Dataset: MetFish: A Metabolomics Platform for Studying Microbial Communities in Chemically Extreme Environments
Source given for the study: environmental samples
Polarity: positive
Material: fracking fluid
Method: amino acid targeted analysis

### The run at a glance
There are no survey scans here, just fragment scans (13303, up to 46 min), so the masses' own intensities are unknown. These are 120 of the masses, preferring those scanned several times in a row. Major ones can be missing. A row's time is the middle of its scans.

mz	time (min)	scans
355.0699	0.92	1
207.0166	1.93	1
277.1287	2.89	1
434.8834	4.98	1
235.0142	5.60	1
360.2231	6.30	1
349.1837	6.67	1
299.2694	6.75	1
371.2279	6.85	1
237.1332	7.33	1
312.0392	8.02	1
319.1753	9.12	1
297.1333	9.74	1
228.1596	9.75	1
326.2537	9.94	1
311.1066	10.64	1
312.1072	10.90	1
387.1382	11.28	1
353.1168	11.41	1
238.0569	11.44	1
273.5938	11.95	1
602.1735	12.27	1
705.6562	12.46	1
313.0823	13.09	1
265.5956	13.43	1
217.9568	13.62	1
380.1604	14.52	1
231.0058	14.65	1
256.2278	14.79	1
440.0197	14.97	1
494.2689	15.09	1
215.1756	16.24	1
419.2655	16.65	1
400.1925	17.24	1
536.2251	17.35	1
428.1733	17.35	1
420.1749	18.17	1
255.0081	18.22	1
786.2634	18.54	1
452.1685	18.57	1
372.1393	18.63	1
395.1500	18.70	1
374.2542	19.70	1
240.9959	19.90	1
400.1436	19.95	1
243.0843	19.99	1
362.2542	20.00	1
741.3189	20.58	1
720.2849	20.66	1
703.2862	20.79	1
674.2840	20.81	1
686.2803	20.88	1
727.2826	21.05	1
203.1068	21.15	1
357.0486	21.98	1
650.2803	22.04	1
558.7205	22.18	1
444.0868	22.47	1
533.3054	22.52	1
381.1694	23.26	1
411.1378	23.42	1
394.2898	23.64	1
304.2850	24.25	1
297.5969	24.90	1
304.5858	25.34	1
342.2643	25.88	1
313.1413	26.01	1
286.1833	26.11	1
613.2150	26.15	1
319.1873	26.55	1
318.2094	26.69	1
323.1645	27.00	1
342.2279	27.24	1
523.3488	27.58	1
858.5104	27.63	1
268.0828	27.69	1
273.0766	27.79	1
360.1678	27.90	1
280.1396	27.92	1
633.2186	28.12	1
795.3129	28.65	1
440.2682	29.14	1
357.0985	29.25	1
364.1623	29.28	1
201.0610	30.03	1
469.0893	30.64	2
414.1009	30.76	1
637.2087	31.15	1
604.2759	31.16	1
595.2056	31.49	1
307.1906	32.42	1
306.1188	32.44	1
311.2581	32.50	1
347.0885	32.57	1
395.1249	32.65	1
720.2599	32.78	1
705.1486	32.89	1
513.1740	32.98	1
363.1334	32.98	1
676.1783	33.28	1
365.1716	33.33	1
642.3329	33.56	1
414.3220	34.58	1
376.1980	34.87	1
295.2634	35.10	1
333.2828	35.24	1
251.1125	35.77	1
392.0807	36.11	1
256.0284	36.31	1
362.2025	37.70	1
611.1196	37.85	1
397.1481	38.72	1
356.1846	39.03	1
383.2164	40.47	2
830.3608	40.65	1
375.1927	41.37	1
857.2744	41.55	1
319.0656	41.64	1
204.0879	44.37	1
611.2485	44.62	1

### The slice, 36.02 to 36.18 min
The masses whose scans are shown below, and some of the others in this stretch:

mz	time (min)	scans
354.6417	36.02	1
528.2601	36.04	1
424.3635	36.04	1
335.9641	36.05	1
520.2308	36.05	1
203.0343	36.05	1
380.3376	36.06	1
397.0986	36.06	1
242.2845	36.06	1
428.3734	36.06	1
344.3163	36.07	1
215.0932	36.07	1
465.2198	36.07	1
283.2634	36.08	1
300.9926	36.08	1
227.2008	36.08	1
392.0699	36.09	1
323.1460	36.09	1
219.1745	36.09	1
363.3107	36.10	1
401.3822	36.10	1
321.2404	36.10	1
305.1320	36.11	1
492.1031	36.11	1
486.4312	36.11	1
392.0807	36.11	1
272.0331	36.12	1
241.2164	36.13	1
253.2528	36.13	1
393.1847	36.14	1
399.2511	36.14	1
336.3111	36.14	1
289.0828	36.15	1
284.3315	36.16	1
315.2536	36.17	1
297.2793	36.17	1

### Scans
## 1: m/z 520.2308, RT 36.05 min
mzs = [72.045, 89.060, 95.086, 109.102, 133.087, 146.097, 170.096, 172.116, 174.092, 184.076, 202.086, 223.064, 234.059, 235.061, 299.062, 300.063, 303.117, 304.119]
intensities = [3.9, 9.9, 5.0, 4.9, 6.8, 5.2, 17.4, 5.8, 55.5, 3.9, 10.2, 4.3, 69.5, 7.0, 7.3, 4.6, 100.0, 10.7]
Small ions: 146.097 C10H12N+, 133.087 C6H13O3+, 95.086 C7H11+, 89.060 C4H9O2+. No formula scored well. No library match.

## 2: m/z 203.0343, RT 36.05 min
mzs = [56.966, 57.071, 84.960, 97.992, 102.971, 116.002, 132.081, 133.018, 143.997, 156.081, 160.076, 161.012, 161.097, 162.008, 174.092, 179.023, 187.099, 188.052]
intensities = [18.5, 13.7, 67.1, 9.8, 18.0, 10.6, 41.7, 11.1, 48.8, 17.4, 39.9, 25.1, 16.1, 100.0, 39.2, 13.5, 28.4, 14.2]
No formula scored well. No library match.

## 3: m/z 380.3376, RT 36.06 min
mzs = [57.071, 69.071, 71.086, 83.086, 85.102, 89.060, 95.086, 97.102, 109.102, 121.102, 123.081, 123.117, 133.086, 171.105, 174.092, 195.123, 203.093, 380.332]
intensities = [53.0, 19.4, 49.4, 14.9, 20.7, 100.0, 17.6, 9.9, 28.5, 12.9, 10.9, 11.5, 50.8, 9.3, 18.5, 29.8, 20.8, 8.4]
Tentatively 3,6,9,12-Tetraoxatetracosan-1-ol, CCCCCCCCCCCCOCCOCCOCCOCCO or a related isomer (C20H42O5, [M+NH4]+). Estimated probability 0.55. Likely class: Organooxygen compounds.
Fragment ions:
  195.123: C8H19O5+ (C12H27N lost)
  123.117: C9H15+
  123.081: C8H11O+
  121.102: C9H13+
  109.102: C8H13+
  97.102: C7H13+
  95.086: C7H11+
  85.102: C6H13+
  83.086: C6H11+
  71.086: C5H11+
  69.071: C5H9+
  57.071: C4H9+

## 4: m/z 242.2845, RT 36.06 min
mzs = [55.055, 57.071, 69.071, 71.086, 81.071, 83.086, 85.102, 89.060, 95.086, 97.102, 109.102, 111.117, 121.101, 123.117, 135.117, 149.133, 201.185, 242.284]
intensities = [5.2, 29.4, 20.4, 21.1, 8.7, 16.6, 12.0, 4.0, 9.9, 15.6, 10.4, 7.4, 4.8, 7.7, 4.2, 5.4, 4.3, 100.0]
Ion formula C16H36N+; adduct and structure open. Estimated probability 0.98.
Fragment ions:
  242.284: precursor
  111.117: C8H15+
  97.102: C7H13+
  85.102: C6H13+ (C10H23N lost)
  83.086: C6H11+
  71.086: C5H11+ (C11H25N lost)
  69.071: C5H9+
  57.071: C4H9+ (C12H27N lost)
  55.055: C4H7+

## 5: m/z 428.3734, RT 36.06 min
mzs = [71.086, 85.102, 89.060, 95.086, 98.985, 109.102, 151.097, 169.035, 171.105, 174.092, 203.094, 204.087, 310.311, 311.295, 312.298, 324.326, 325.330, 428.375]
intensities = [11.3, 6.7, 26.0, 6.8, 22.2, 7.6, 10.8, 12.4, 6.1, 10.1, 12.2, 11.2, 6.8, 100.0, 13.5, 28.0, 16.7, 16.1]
Ion formula probably C25H50NO4+. Estimated probability 0.78.
Fragment ions:
  428.375: precursor
  324.326: C21H42NO+ (C4H8O3 lost)
  311.295: C20H39O2+ (C5H11NO2 lost)
  310.311: C20H40NO+ (C5H10O3 lost)
  151.097: C6H15O4+
  109.102: C8H13+
  95.086: C7H11+
  85.102: C6H13+
  71.086: C5H11+

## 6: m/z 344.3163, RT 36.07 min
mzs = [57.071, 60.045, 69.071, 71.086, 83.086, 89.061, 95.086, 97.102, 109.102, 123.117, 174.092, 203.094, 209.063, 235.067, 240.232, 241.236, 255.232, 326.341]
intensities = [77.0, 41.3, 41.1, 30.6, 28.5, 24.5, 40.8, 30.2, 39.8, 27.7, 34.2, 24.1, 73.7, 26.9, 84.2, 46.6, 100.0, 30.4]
Ion formula probably C20H42NO3+. Estimated probability 0.90.
Fragment ions:
  123.117: C9H15+
  109.102: C8H13+
  97.102: C7H13+
  95.086: C7H11+
  83.086: C6H11+
  71.086: C5H11+
  69.071: C5H9+
  60.045: C2H6NO+
  57.071: C4H9+

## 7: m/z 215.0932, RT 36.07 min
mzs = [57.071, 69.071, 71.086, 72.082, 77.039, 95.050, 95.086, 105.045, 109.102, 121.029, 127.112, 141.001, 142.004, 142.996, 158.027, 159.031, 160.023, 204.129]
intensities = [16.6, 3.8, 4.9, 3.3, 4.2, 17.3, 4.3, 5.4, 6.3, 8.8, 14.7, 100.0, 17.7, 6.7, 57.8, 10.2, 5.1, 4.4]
Small ions: 127.112 C8H15O+, 109.102 C8H13+, 105.045 C6H5N2+, 95.050 C6H7O+, 57.071 C4H9+. No formula scored well. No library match.

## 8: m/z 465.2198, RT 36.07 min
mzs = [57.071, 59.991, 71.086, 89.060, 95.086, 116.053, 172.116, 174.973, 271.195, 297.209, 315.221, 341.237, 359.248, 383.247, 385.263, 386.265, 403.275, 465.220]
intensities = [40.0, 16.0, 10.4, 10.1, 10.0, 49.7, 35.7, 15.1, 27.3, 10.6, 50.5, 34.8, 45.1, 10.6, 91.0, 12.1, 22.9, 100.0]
Neutral losses: SO3 to 385.263. Small ions: 95.086 C7H11+, 89.060 C4H9O2+, 71.086 C5H11+, 57.071 C4H9+. No formula scored well. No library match.

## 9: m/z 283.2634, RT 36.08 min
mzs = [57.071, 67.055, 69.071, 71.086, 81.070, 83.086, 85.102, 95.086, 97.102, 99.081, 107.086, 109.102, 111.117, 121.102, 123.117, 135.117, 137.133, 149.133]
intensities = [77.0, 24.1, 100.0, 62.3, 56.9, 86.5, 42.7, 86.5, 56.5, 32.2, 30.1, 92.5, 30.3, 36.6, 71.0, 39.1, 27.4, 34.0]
Likely formula C18H34O2 ([M+H]+, ion C18H35O2+). Estimated probability 0.80.
Fragment ions:
  149.133: C11H17+
  137.133: C10H17+ (C8H18O2 lost)
  135.117: C10H15+
  123.117: C9H15+ (C9H20O2 lost)
  121.102: C9H13+
  111.117: C8H15+ (C10H20O2 lost)
  109.102: C8H13+ (C10H22O2 lost)
  107.086: C8H11+
  99.081: C6H11O+ (C12H24O lost)
  97.102: C7H13+ (C11H22O2 lost)
  95.086: C7H11+ (C11H24O2 lost)
  85.102: C6H13+ (C12H22O2 lost)
  83.086: C6H11+
  81.070: C6H9+
  71.086: C5H11+
  69.071: C5H9+
  67.055: C5H7+
  57.071: C4H9+

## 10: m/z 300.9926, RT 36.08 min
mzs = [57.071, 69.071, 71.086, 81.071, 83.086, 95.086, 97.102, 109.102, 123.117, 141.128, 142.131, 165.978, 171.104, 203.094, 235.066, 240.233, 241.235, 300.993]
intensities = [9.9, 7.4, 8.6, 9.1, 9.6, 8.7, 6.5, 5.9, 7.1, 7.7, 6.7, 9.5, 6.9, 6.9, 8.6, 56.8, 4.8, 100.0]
Small ions: 97.102 C7H13+, 95.086 C7H11+, 83.086 C6H11+, 81.071 C6H9+, 71.086 C5H11+, 69.071 C5H9+, 57.071 C4H9+. No formula scored well. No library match.

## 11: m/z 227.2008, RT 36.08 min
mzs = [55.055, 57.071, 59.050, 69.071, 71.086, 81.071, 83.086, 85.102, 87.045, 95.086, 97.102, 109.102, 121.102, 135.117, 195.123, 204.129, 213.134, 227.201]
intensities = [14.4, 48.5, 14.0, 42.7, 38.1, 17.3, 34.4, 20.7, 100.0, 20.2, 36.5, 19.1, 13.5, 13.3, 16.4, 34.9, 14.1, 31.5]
Ion formula C14H27O2+; adduct and structure open. Estimated probability 1.00.
Fragment ions:
  227.201: precursor
  121.102: C9H13+
  109.102: C8H13+ (C6H14O2 lost)
  97.102: C7H13+ (C7H14O2 lost)
  95.086: C7H11+ (C7H16O2 lost)
  87.045: C4H7O2+ (C10H20 lost)
  85.102: C6H13+ (C8H14O2 lost)
  83.086: C6H11+ (C8H16O2 lost)
  81.071: C6H9+ (C8H18O2 lost)
  71.086: C5H11+ (C9H16O2 lost)
  69.071: C5H9+ (C9H18O2 lost)
  59.050: C3H7O+ (C11H20O lost)
  57.071: C4H9+ (C10H18O2 lost)
  55.055: C4H7+ (C10H20O2 lost)

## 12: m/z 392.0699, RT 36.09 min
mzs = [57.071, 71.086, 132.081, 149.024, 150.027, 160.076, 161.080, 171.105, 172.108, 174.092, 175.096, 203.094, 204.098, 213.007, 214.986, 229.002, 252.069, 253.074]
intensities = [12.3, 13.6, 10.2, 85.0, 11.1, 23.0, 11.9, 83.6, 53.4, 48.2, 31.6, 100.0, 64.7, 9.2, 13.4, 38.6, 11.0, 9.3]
Small ions: 132.081 C9H10N+, 71.086 C5H11+, 57.071 C4H9+. No formula scored well. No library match.

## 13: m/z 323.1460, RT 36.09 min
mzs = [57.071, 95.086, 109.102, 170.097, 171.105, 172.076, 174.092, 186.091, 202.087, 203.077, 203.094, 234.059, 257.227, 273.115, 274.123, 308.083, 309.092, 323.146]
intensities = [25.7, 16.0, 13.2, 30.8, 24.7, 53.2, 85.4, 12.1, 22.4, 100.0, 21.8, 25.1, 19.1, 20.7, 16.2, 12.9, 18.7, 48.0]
Small ions: 109.102 C8H13+, 95.086 C7H11+, 57.071 C4H9+. No formula scored well. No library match.

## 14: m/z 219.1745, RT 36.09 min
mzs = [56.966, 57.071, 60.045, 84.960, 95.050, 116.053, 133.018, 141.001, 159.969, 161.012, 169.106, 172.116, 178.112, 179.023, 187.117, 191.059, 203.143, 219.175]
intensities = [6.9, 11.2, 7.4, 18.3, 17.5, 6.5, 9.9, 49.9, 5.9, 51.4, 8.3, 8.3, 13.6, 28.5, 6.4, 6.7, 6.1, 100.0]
Ion formula probably C15H23O+.

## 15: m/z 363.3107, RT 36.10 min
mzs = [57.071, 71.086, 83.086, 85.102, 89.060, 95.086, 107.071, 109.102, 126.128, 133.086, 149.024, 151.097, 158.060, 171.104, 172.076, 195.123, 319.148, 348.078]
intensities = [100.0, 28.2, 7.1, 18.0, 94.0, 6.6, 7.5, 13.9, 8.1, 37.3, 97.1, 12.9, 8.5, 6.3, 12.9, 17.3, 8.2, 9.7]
Appears at about the same time as scan 3, and together they fit one molecule, C20H42O5, as [M+NH4]+ there and [M+H]+ here. [M+H]+ of C20H42O5; probably 3,6,9,12-Tetraoxatetracosan-1-ol, CCCCCCCCCCCCOCCOCCOCCOCCO or a near isomer. Estimated probability 0.74. Likely class: Organooxygen compounds.
Chance of each structure for C20H42O5 [M+H]+:
  3,6,9,12-Tetraoxatetracosan-1-ol, CCCCCCCCCCCCOCCOCCOCCOCCO, p=0.18
  not listed, p=0.82
Fragment ions:
  195.123: C8H19O5+ (C12H24 lost)
  151.097: C6H15O4+
  109.102: C8H13+
  107.071: C4H11O3+
  95.086: C7H11+
  85.102: C6H13+
  83.086: C6H11+
  71.086: C5H11+
  57.071: C4H9+

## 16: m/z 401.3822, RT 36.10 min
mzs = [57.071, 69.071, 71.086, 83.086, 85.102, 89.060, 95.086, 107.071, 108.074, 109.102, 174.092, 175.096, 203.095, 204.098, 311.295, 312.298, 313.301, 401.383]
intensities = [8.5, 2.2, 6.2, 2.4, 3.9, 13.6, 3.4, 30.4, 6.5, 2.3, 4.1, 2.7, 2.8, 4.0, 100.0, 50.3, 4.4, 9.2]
Small ions: 107.071 C4H11O3+, 89.060 C4H9O2+, 71.086 C5H11+, 57.071 C4H9+. No formula scored well. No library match.

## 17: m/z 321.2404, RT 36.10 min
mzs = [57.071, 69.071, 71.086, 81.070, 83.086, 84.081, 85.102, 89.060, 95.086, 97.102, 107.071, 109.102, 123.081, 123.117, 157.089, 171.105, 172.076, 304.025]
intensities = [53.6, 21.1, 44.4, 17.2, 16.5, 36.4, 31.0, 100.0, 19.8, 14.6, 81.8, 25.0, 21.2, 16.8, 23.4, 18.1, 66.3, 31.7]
Small ions: 123.117 C9H15+, 109.102 C8H13+, 107.071 C4H11O3+, 97.102 C7H13+, 95.086 C7H11+, 89.060 C4H9O2+, 85.102 C6H13+, 84.081 C5H10N+, 83.086 C6H11+, 81.070 C6H9+, 71.086 C5H11+, 69.071 C5H9+, 57.071 C4H9+. Commonly read as 89.060 (polyethylene glycol unit), 84.081 (lysine or pipecolate immonium), though other structures fit. No formula scored well. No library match.

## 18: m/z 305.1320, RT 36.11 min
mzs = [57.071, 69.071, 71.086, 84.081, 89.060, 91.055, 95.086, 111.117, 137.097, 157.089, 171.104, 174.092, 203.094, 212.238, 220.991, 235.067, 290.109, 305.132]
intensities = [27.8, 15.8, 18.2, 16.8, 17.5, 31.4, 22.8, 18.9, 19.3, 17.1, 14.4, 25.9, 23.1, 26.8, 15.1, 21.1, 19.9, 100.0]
Small ions: 137.097 C9H13O+, 111.117 C8H15+, 95.086 C7H11+, 91.055 C7H7+, 89.060 C4H9O2+, 84.081 C5H10N+, 71.086 C5H11+, 69.071 C5H9+, 57.071 C4H9+. Commonly read as 91.055 (benzyl or tropylium), 89.060 (polyethylene glycol unit), 84.081 (lysine or pipecolate immonium), though other structures fit. No formula scored well. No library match.

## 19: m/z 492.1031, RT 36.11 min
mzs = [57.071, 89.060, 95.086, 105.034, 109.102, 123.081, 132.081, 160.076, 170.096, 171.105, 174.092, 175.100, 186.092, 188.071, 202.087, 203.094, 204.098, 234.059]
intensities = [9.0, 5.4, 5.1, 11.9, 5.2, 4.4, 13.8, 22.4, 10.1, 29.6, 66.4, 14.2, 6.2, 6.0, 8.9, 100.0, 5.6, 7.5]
Small ions: 132.081 C9H10N+, 109.102 C8H13+, 95.086 C7H11+, 89.060 C4H9O2+, 57.071 C4H9+. No formula scored well. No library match.

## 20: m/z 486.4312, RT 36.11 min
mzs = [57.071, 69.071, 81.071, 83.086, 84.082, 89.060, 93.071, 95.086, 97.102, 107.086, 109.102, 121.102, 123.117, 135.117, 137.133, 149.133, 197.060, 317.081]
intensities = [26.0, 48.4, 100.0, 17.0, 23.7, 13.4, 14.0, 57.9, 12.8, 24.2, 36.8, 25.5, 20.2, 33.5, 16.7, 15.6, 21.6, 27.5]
Ion formula C32H56NO2+; adduct and structure open. Estimated probability 0.99. Likely class: Prenol lipids.
Fragment ions:
  149.133: C11H17+
  137.133: C10H17+
  135.117: C10H15+
  123.117: C9H15+
  121.102: C9H13+
  109.102: C8H13+
  107.086: C8H11+
  97.102: C7H13+
  95.086: C7H11+
  93.071: C7H9+
  83.086: C6H11+
  81.071: C6H9+
  69.071: C5H9+
  57.071: C4H9+

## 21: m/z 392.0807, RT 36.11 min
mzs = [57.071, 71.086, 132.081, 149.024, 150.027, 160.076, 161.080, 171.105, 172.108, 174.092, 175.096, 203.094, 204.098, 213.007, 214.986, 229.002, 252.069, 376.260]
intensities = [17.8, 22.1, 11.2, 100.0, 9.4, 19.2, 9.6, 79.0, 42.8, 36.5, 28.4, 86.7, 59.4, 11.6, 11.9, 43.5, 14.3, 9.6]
Small ions: 132.081 C9H10N+, 71.086 C5H11+, 57.071 C4H9+. No formula scored well. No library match.

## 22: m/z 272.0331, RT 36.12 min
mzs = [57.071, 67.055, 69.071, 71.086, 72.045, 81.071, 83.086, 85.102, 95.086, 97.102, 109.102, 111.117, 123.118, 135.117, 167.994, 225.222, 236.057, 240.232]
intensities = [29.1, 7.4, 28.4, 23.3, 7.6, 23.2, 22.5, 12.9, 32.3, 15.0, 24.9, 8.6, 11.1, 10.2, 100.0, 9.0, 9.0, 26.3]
Small ions: 81.071 C6H9+, 72.045 C3H6NO+, 71.086 C5H11+, 69.071 C5H9+, 67.055 C5H7+, 57.071 C4H9+. Formula candidates: C12H15ClNS2+, score 0.28. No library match.

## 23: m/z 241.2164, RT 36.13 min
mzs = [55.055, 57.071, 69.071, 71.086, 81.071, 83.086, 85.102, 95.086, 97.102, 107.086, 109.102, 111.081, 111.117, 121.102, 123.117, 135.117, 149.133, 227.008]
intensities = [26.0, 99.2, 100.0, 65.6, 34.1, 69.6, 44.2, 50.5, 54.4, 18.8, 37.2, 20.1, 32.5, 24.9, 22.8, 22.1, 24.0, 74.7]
Ion formula C15H29O2+; adduct and structure open. Estimated probability 1.00.
Fragment ions:
  123.117: C9H15+ (C6H14O2 lost)
  121.102: C9H13+
  111.117: C8H15+ (C7H14O2 lost)
  111.081: C7H11O+ (C8H18O lost)
  109.102: C8H13+ (C7H16O2 lost)
  107.086: C8H11+
  97.102: C7H13+ (C8H16O2 lost)
  95.086: C7H11+ (C8H18O2 lost)
  85.102: C6H13+ (C9H16O2 lost)
  83.086: C6H11+ (C9H18O2 lost)
  81.071: C6H9+ (C9H20O2 lost)
  71.086: C5H11+ (C10H18O2 lost)
  69.071: C5H9+ (C10H20O2 lost)
  57.071: C4H9+ (C11H20O2 lost)
  55.055: C4H7+ (C11H22O2 lost)

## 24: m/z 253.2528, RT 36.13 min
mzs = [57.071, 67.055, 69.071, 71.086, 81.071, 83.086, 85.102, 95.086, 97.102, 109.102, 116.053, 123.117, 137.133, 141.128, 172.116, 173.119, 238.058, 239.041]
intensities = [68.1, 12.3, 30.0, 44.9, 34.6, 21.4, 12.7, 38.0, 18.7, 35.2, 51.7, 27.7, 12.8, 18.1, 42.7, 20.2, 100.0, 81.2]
Ion formula probably C17H33O+. Estimated probability 0.65.
Fragment ions:
  141.128: C9H17O+ (C8H16 lost)
  137.133: C10H17+ (C7H16O lost)
  123.117: C9H15+ (C8H18O lost)
  109.102: C8H13+ (C9H20O lost)
  97.102: C7H13+ (C10H20O lost)
  95.086: C7H11+ (C10H22O lost)
  85.102: C6H13+ (C11H20O lost)
  83.086: C6H11+ (C11H22O lost)
  81.071: C6H9+ (C11H24O lost)
  71.086: C5H11+ (C12H22O lost)
  69.071: C5H9+ (C12H24O lost)
  67.055: C5H7+ (C12H26O lost)
  57.071: C4H9+ (C13H24O lost)

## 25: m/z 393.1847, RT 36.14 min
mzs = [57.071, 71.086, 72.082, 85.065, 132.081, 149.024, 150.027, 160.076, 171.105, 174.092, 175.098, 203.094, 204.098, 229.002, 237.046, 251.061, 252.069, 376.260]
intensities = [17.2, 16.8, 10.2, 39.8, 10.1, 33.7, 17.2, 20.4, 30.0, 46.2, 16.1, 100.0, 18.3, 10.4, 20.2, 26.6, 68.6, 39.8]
Small ions: 132.081 C9H10N+, 85.065 C5H9O+, 72.082 C4H10N+, 71.086 C5H11+, 57.071 C4H9+. Formula candidates: C20H29N2O4S+, score 0.37. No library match.

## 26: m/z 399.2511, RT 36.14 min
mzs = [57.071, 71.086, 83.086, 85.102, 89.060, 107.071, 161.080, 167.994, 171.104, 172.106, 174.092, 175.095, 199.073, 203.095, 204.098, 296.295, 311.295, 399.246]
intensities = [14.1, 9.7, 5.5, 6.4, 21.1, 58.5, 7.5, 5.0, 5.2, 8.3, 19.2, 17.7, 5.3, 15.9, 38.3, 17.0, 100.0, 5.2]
Small ions: 107.071 C4H11O3+, 89.060 C4H9O2+, 85.102 C6H13+, 83.086 C6H11+, 71.086 C5H11+, 57.071 C4H9+. Commonly read as 89.060 (polyethylene glycol unit), though other structures fit. No formula scored well. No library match.

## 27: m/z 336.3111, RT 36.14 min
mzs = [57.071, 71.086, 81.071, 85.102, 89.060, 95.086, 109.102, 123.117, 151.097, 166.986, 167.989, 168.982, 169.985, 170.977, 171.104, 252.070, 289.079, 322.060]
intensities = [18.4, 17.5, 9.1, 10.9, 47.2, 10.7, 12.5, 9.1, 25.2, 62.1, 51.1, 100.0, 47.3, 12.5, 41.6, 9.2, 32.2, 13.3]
Ion formula C18H42NO4+; adduct and structure open. This scan alone may not settle the call. Some main peaks are unassigned, so the spectrum may be mixed.

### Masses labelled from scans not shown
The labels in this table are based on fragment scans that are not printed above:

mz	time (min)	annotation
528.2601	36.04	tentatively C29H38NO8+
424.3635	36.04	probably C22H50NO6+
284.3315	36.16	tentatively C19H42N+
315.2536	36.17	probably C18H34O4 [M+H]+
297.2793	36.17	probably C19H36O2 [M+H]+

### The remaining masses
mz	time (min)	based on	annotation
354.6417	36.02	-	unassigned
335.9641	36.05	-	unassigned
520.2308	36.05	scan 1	unassigned
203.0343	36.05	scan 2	unassigned
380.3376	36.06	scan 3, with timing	probably [M+NH4]+ of the molecule that gives 363.3107 (likely 3,6,9,12-Tetraoxatetracosan-1-ol or an isomer), usually a lab contaminant
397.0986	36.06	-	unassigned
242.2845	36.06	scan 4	C16H36N+
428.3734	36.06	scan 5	tentatively C25H50NO4+
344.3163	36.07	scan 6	tentatively C20H42NO3+
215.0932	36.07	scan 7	unassigned
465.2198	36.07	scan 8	unassigned
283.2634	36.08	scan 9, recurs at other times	probably C18H34O2 [M+H]+ (perhaps background, or a peak's tail)
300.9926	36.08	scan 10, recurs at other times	unassigned (perhaps background, or a peak's tail)
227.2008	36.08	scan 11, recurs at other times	C14H27O2+ (perhaps background, or a peak's tail)
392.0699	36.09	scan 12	unassigned
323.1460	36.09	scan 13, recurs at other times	unassigned (perhaps background, or a peak's tail)
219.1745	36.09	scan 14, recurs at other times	tentatively C15H23O+ (perhaps background, or a peak's tail)
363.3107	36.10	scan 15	likely 3,6,9,12-Tetraoxatetracosan-1-ol or an isomer, C20H42O5 [M+H]+, usually a lab contaminant
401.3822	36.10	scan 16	unassigned
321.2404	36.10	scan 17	unassigned
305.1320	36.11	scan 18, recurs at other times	unassigned (perhaps background, or a peak's tail)
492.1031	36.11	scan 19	unassigned
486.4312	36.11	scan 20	C32H56NO2+
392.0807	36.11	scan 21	unassigned
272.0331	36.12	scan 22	unassigned
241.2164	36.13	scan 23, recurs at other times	C15H29O2+ (perhaps background, or a peak's tail)
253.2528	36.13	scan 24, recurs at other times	tentatively C17H33O+ (perhaps background, or a peak's tail)
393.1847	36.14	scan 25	unassigned
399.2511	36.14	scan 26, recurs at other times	unassigned (perhaps background, or a peak's tail)
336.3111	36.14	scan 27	probably C18H42NO4+ (the spectrum may be mixed)
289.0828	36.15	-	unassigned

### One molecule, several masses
- At 36.10 min, 2 masses probably come from one molecule, likely 3,6,9,12-Tetraoxatetracosan-1-ol or an isomer (C20H42O5), usually a lab contaminant: 363.3107 [M+H]+ and 380.3376 [M+NH4]+.